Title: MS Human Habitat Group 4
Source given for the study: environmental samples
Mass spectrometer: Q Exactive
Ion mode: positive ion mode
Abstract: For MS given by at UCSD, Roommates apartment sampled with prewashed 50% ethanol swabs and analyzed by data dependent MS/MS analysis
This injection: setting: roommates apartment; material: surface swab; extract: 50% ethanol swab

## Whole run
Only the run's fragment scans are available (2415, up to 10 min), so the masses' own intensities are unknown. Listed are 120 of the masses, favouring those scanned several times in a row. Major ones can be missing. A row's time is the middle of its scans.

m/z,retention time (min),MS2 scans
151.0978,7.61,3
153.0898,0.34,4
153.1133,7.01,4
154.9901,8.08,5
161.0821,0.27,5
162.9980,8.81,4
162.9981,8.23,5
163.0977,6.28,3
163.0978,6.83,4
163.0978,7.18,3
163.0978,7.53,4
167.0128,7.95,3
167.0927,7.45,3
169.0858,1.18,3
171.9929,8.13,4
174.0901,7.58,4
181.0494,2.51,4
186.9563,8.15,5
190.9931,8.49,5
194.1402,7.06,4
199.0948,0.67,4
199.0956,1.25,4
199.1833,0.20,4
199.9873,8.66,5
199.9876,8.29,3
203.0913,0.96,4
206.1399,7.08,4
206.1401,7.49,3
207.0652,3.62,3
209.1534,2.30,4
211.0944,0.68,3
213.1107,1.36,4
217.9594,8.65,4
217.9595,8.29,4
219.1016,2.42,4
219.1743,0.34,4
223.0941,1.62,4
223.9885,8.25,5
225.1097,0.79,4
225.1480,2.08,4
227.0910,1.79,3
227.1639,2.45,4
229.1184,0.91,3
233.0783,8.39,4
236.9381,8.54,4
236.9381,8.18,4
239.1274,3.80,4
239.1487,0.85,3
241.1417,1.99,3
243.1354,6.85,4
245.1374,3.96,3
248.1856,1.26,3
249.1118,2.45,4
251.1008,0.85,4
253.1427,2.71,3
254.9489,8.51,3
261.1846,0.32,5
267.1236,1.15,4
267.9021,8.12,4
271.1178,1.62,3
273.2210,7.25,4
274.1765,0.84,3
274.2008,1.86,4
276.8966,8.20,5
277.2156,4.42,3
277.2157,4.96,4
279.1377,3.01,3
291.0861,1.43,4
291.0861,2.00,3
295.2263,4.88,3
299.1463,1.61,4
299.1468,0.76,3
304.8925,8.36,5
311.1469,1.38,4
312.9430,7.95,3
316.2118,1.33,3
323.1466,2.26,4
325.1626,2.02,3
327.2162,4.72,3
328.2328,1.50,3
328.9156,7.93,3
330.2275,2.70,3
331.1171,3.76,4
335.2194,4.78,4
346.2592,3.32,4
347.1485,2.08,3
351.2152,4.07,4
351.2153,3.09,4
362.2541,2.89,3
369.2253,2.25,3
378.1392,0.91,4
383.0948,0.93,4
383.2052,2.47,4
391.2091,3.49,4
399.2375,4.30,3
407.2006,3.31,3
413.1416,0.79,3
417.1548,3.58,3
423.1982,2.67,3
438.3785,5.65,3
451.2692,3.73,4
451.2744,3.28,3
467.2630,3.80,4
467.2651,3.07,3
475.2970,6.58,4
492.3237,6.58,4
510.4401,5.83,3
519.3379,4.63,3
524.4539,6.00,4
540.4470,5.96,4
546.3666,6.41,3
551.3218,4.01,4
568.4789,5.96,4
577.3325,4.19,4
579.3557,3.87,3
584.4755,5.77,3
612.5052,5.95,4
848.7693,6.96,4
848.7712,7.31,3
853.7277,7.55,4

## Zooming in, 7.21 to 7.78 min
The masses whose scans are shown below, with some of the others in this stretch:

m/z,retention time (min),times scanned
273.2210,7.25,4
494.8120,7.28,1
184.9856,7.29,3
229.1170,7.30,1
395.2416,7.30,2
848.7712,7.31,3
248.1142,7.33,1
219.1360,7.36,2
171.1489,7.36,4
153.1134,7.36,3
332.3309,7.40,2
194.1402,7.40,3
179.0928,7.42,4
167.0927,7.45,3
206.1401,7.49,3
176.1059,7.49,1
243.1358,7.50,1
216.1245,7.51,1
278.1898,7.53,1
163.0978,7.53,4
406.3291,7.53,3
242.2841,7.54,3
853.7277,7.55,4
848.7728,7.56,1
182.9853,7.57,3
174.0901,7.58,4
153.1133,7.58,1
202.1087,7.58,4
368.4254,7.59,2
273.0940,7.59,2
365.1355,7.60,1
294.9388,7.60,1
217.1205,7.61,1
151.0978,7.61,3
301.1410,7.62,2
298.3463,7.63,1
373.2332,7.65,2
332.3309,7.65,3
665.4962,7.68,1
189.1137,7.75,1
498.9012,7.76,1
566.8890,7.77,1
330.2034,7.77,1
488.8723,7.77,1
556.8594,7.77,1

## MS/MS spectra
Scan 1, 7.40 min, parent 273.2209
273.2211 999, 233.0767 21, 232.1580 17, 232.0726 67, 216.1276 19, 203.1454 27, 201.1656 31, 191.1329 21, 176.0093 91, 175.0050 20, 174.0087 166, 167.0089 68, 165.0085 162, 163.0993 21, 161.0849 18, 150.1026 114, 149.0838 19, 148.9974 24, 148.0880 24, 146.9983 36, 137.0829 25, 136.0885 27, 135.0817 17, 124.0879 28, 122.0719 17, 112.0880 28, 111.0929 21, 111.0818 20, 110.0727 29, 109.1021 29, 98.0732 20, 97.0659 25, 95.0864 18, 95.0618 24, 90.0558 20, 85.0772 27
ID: Ion formula probably C19H29O+. The call may need more than this one scan.

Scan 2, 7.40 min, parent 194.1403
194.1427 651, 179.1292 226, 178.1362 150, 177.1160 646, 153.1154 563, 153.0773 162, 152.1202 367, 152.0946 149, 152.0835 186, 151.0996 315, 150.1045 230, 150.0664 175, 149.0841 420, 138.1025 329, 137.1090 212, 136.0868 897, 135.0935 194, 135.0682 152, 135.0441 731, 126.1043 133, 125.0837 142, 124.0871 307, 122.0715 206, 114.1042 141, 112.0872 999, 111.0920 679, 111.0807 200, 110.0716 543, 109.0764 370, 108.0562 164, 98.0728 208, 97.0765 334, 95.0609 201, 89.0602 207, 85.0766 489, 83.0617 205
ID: Ion formula C9H16N5+; adduct and structure open.

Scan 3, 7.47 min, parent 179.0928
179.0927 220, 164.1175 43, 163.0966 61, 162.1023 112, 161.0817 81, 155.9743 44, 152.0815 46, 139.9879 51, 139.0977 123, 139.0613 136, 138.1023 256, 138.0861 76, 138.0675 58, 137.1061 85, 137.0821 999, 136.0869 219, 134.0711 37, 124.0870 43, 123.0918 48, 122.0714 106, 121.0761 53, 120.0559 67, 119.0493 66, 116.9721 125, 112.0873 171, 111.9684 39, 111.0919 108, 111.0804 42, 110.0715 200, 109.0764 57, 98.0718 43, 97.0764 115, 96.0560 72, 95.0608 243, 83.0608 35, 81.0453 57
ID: Ion C8H11N4O+, likely [M+H]+ of C8H10N4O; structure open.
Annotated peaks:
  m/z 179.0927 precursor
  m/z 161.0817 C8H9N4+ (loss of H2O)
  m/z 152.0815 C7H10N3O+ (loss of HCN)
  m/z 139.0613 C5H7N4O+ (loss of C3H4)
  m/z 137.0821 C6H9N4+ (loss of C2H2O)
  m/z 136.0869 C7H10N3+ (loss of HNCO)
  m/z 124.0870 C6H10N3+ (loss of C2HNO)
  m/z 122.0714 C6H8N3+ (loss of C2H3NO)
  m/z 121.0761 C7H9N2+ (loss of CH2N2O)
  m/z 120.0559 C6H6N3+ (loss of C2H5NO)
  m/z 112.0873 C5H10N3+ (loss of C3HNO)
  m/z 111.0919 C6H11N2+ (loss of C2N2O)
  m/z 110.0715 C5H8N3+ (loss of C3H3NO)
  m/z 109.0764 C6H9N2+ (loss of C2H2N2O)
  m/z 98.0718 C4H8N3+ (loss of C4H3NO)
  m/z 97.0764 C5H9N2+ (loss of C3H2N2O)
  m/z 96.0560 C4H6N3+ (loss of C4H5NO)
  m/z 95.0608 C5H7N2+ (loss of C3H4N2O)
  m/z 81.0453 C4H5N2+ (loss of C4H6N2O)

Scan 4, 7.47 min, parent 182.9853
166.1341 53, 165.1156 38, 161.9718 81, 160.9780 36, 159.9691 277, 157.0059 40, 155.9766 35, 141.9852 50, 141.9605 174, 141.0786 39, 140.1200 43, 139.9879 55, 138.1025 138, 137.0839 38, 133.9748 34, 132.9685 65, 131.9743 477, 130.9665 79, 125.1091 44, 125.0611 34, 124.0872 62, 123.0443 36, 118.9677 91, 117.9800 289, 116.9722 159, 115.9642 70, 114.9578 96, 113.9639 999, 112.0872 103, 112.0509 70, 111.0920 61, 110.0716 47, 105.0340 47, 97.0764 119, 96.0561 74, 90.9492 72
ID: Reads as inorganic or metal-containing ion.

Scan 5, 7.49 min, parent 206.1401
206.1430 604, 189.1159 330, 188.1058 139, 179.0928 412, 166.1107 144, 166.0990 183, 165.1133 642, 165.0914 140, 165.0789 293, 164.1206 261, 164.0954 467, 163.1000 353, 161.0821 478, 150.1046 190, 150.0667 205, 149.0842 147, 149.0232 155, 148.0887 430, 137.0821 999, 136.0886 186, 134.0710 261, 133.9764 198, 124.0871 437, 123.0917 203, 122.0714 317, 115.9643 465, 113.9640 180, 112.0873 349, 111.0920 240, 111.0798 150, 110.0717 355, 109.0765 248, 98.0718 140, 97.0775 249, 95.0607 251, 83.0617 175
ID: Mass differences fit C2H7N to 161.0821. Tentative formulas, best first: C10H16N5+, score 0.69. Under C10H16N5+: peaks explained: 165.1133 C8H13N4+, 161.0821 C8H9N4+, 137.0821 C6H9N4+, 134.0710 C7H8N3+, 124.0871 C6H10N3+, 122.0714 C6H8N3+, 112.0873 C5H10N3+, 111.0920 C6H11N2+, 110.0717 C5H8N3+, 109.0765 C6H9N2+, 98.0718 C4H8N3+, 95.0607 C5H7N2+.

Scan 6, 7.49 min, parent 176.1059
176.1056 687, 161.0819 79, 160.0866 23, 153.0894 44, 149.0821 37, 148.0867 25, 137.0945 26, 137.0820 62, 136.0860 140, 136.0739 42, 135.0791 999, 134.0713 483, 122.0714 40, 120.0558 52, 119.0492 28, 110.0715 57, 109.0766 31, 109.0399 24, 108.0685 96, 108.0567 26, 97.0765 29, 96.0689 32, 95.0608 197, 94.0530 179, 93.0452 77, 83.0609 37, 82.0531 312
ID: Fragments with one fitting formula: 161.0819 C8H9N4+, 137.0820 C6H9N4+, 134.0713 C7H8N3+, 120.0558 C6H6N3+, 110.0715 C5H8N3+.

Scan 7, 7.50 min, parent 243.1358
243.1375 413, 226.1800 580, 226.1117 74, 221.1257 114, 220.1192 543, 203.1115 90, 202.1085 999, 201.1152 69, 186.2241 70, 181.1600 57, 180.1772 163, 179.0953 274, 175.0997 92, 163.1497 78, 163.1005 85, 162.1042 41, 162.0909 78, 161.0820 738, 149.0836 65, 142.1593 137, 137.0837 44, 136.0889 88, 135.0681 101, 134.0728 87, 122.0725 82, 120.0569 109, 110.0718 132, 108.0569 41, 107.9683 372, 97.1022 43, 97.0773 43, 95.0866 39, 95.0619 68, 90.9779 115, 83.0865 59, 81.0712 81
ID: Ion formula C12H15N6+; adduct and structure open. This ion alone may not settle the call.

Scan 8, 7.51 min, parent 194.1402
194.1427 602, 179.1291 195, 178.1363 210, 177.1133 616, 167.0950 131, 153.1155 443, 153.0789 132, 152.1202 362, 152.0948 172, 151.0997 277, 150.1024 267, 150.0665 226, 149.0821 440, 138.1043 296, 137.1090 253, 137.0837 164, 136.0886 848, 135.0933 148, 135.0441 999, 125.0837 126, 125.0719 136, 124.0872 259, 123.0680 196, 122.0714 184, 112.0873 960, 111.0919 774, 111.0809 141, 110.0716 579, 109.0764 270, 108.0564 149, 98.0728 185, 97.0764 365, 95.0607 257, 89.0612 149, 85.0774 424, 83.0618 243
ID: Ion formula C9H16N5+; adduct and structure open.

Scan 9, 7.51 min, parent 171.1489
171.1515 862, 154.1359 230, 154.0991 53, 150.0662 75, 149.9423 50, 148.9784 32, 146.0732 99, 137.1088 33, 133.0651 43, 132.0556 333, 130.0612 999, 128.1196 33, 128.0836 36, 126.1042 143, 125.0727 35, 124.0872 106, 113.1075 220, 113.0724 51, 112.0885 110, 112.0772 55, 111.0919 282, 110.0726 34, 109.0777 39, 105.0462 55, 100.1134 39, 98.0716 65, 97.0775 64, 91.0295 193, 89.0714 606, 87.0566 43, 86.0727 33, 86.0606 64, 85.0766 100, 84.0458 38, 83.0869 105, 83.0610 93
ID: Fragments with one fitting formula: 113.1075 C6H13N2+, 111.0919 C6H11N2+, 98.0716 C4H8N3+, 89.0714 C3H9N2O+, 86.0606 C4H8NO+, 85.0766 C4H9N2+, 83.0610 C4H7N2+.

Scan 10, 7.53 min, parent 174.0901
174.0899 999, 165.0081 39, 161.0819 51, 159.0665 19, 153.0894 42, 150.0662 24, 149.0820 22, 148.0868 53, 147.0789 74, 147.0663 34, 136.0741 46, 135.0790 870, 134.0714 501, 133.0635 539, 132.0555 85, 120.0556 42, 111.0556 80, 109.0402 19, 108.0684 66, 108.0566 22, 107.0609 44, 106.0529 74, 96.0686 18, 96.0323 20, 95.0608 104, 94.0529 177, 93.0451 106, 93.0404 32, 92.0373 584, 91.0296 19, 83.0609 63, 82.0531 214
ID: Fragments with one fitting formula: 161.0819 C8H9N4+, 134.0714 C7H8N3+, 132.0555 C7H6N3+, 107.0609 C6H7N2+.

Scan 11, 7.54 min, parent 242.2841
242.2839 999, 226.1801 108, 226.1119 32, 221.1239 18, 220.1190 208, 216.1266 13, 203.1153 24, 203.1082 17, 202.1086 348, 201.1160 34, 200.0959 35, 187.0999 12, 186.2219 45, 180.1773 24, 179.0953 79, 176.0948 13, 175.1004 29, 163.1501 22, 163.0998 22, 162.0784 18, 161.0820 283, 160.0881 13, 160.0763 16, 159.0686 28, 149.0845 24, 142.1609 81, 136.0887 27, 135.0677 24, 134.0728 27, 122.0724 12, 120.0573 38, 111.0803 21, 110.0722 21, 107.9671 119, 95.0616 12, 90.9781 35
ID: Ion formula probably C16H36N+. Some main peaks are unassigned, so the spectrum may be mixed.

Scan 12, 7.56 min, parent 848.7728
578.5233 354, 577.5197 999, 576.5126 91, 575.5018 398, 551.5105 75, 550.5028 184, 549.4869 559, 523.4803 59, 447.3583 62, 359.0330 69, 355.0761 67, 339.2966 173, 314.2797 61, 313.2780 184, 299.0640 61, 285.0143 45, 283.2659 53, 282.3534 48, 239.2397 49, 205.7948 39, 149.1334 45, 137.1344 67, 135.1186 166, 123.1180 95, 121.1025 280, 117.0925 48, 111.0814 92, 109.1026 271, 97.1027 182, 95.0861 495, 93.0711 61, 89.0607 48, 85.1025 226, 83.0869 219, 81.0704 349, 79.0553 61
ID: Lipid: TG 50:2 (C53H98O6, [M+NH4]+). Sum composition; the individual chains are not resolved.
Annotated peaks:
  m/z 577.5197 C37H69O4+
  m/z 575.5018 C37H67O4+
  m/z 549.4869 C35H65O4+
  m/z 149.1334 C11H17+
  m/z 111.0814 C7H11O+
  m/z 95.0861 C7H11+
  m/z 81.0704 C6H9+
  m/z 79.0553 C6H7+

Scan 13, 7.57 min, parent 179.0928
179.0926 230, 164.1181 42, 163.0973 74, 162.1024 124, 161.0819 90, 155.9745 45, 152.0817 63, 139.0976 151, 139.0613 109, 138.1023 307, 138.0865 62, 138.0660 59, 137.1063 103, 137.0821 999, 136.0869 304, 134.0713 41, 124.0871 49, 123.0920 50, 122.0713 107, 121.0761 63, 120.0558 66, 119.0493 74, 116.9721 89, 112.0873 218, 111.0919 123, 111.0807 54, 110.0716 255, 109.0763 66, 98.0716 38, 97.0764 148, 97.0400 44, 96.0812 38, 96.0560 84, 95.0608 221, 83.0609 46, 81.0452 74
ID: Ion formula probably C8H11N4O+.
Annotated peaks:
  m/z 179.0926 precursor
  m/z 161.0819 C8H9N4+ (loss of H2O)
  m/z 152.0817 C7H10N3O+ (loss of HCN)
  m/z 139.0613 C5H7N4O+ (loss of C3H4)
  m/z 138.0660 C6H8N3O+ (loss of C2H3N)
  m/z 137.0821 C6H9N4+ (loss of C2H2O)
  m/z 136.0869 C7H10N3+ (loss of HNCO)
  m/z 134.0713 C7H8N3+ (loss of CH3NO)
  m/z 124.0871 C6H10N3+ (loss of C2HNO)
  m/z 122.0713 C6H8N3+ (loss of C2H3NO)
  m/z 121.0761 C7H9N2+ (loss of CH2N2O)
  m/z 120.0558 C6H6N3+ (loss of C2H5NO)
  m/z 112.0873 C5H10N3+ (loss of C3HNO)
  m/z 111.0919 C6H11N2+ (loss of C2N2O)
  m/z 110.0716 C5H8N3+ (loss of C3H3NO)
  m/z 109.0763 C6H9N2+ (loss of C2H2N2O)
  m/z 97.0764 C5H9N2+ (loss of C3H2N2O)
  m/z 97.0400 C4H5N2O+ (loss of C4H6N2)
  m/z 96.0560 C4H6N3+ (loss of C4H5NO)
  m/z 95.0608 C5H7N2+ (loss of C3H4N2O)
  m/z 83.0609 C4H7N2+ (loss of C4H4N2O)
  m/z 81.0452 C4H5N2+ (loss of C4H6N2O)

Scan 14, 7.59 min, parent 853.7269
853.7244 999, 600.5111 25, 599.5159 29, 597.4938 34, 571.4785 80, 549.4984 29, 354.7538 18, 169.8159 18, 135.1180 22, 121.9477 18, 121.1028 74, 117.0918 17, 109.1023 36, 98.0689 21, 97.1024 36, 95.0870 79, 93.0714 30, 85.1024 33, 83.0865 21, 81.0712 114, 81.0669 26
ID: Appears at about the same time as scan 12, and together they fit one molecule, C53H98O6, as [M+NH4]+ there and [M+Na]+ here. Without that clue: Ion formula probably C55H97O6+. This scan alone may not settle the call.

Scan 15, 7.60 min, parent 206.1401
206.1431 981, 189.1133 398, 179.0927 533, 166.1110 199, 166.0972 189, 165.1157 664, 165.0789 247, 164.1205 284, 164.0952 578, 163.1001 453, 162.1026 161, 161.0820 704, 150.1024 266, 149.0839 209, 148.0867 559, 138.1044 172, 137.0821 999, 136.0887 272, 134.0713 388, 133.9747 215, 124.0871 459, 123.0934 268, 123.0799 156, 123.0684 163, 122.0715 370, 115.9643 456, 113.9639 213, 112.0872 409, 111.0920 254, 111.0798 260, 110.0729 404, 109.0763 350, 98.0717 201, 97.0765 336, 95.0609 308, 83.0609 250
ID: Mass differences fit NH3 to 189.1133, C2H7N to 161.0820. Fragments with one fitting formula: 162.1026 C9H12N3+, 161.0820 C8H9N4+, 150.1024 C8H12N3+, 148.0867 C8H10N3+, 137.0821 C6H9N4+, 134.0713 C7H8N3+, 124.0871 C6H10N3+, 122.0715 C6H8N3+, 112.0872 C5H10N3+, 111.0920 C6H11N2+, 109.0763 C6H9N2+, 98.0717 C4H8N3+, 97.0765 C5H9N2+, 95.0609 C5H7N2+, 83.0609 C4H7N2+.

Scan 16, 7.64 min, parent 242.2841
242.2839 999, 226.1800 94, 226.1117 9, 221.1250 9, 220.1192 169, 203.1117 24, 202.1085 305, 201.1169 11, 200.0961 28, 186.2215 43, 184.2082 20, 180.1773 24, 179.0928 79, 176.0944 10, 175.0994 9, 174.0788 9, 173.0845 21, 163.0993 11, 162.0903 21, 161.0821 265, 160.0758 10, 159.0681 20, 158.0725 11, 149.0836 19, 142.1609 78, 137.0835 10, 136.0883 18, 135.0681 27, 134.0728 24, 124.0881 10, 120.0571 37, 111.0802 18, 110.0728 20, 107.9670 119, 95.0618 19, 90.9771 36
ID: Ion formula probably C16H36N+.

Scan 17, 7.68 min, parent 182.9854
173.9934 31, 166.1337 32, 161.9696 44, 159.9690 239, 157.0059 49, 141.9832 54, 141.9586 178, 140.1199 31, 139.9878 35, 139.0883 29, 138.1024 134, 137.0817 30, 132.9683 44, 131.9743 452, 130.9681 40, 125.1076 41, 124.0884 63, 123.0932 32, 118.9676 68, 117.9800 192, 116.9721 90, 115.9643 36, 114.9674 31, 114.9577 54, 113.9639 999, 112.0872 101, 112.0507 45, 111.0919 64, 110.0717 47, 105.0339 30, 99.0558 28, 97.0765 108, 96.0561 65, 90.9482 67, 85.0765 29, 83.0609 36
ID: Reads as inorganic or metal-containing ion.

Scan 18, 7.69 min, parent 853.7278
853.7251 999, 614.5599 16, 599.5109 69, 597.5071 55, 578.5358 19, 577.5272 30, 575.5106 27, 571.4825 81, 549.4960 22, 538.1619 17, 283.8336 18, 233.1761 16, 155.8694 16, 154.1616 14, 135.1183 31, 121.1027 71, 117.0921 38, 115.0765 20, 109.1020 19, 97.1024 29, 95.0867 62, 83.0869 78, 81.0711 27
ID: Appears at about the same time as scan 12, and the two masses fit one molecule, C53H98O6, as [M+NH4]+ there and [M+Na]+ here. Without that clue: Ion formula probably C55H97O6+.

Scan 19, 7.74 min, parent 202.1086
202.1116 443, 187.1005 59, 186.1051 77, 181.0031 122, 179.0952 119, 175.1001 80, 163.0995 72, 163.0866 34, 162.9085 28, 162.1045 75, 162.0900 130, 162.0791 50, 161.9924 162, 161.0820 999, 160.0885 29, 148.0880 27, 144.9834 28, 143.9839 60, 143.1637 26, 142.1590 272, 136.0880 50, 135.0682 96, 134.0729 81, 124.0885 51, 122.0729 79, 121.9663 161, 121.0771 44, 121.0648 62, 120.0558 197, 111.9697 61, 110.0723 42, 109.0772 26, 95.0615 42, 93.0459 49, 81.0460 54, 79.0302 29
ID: Ion formula C10H12N5+; adduct and structure open. This scan alone may not settle the call.
Annotated peaks:
  m/z 162.0900 C8H10N4+•
  m/z 161.0820 C8H9N4+ (loss of C2H3N)
  m/z 120.0558 C6H6N3+ (loss of C4H6N2)
  m/z 110.0723 C5H8N3+ (loss of C5H4N2)

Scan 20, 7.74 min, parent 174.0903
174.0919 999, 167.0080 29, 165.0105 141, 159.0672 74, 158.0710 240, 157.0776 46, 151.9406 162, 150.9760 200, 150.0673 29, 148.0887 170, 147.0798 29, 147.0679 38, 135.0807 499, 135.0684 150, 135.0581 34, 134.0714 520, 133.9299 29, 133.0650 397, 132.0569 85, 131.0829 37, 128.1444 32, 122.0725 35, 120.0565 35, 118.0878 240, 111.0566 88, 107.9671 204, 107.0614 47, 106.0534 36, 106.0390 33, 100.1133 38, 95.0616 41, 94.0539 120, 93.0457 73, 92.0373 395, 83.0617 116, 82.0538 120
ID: Fragments with one fitting formula: 158.0710 C9H8N3+, 134.0714 C7H8N3+.

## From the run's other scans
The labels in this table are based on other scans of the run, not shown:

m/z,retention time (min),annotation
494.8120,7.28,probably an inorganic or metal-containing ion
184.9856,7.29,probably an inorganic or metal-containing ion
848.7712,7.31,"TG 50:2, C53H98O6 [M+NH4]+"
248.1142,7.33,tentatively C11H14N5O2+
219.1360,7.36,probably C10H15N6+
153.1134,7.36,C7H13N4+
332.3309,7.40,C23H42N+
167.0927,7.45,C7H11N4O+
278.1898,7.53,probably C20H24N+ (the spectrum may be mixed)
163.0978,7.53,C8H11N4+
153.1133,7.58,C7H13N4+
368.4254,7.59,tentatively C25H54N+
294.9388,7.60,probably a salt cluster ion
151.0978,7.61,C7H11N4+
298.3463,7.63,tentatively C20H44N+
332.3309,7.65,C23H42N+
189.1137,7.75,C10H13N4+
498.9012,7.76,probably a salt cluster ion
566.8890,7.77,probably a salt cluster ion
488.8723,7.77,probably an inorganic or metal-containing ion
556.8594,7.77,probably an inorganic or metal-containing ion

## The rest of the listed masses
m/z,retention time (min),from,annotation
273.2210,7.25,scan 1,tentatively C19H29O+
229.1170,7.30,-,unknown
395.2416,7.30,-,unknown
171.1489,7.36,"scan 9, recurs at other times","unknown (perhaps background, or a peak's tail)"
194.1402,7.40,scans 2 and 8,probably C9H16N5+
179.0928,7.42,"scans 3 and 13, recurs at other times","probably C8H10N4O [M+H]+ (perhaps background, or a peak's tail)"
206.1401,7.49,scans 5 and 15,unknown
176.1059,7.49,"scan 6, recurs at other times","unknown (perhaps background, or a peak's tail)"
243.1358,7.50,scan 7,probably C12H15N6+
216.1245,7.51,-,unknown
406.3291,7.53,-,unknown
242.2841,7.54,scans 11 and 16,tentatively C16H36N+ (the spectrum may be mixed)
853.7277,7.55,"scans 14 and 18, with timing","tentatively C55H97O6+, though it may just be [M+Na]+ of the molecule that gives 848.7728 (TG 50:2)"
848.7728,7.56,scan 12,"TG 50:2, C53H98O6 [M+NH4]+"
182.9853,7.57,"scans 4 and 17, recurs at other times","probably an inorganic or metal-containing ion (perhaps background, or a peak's tail)"
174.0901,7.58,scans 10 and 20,unknown
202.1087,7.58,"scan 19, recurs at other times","probably C10H12N5+ (perhaps background, or a peak's tail)"
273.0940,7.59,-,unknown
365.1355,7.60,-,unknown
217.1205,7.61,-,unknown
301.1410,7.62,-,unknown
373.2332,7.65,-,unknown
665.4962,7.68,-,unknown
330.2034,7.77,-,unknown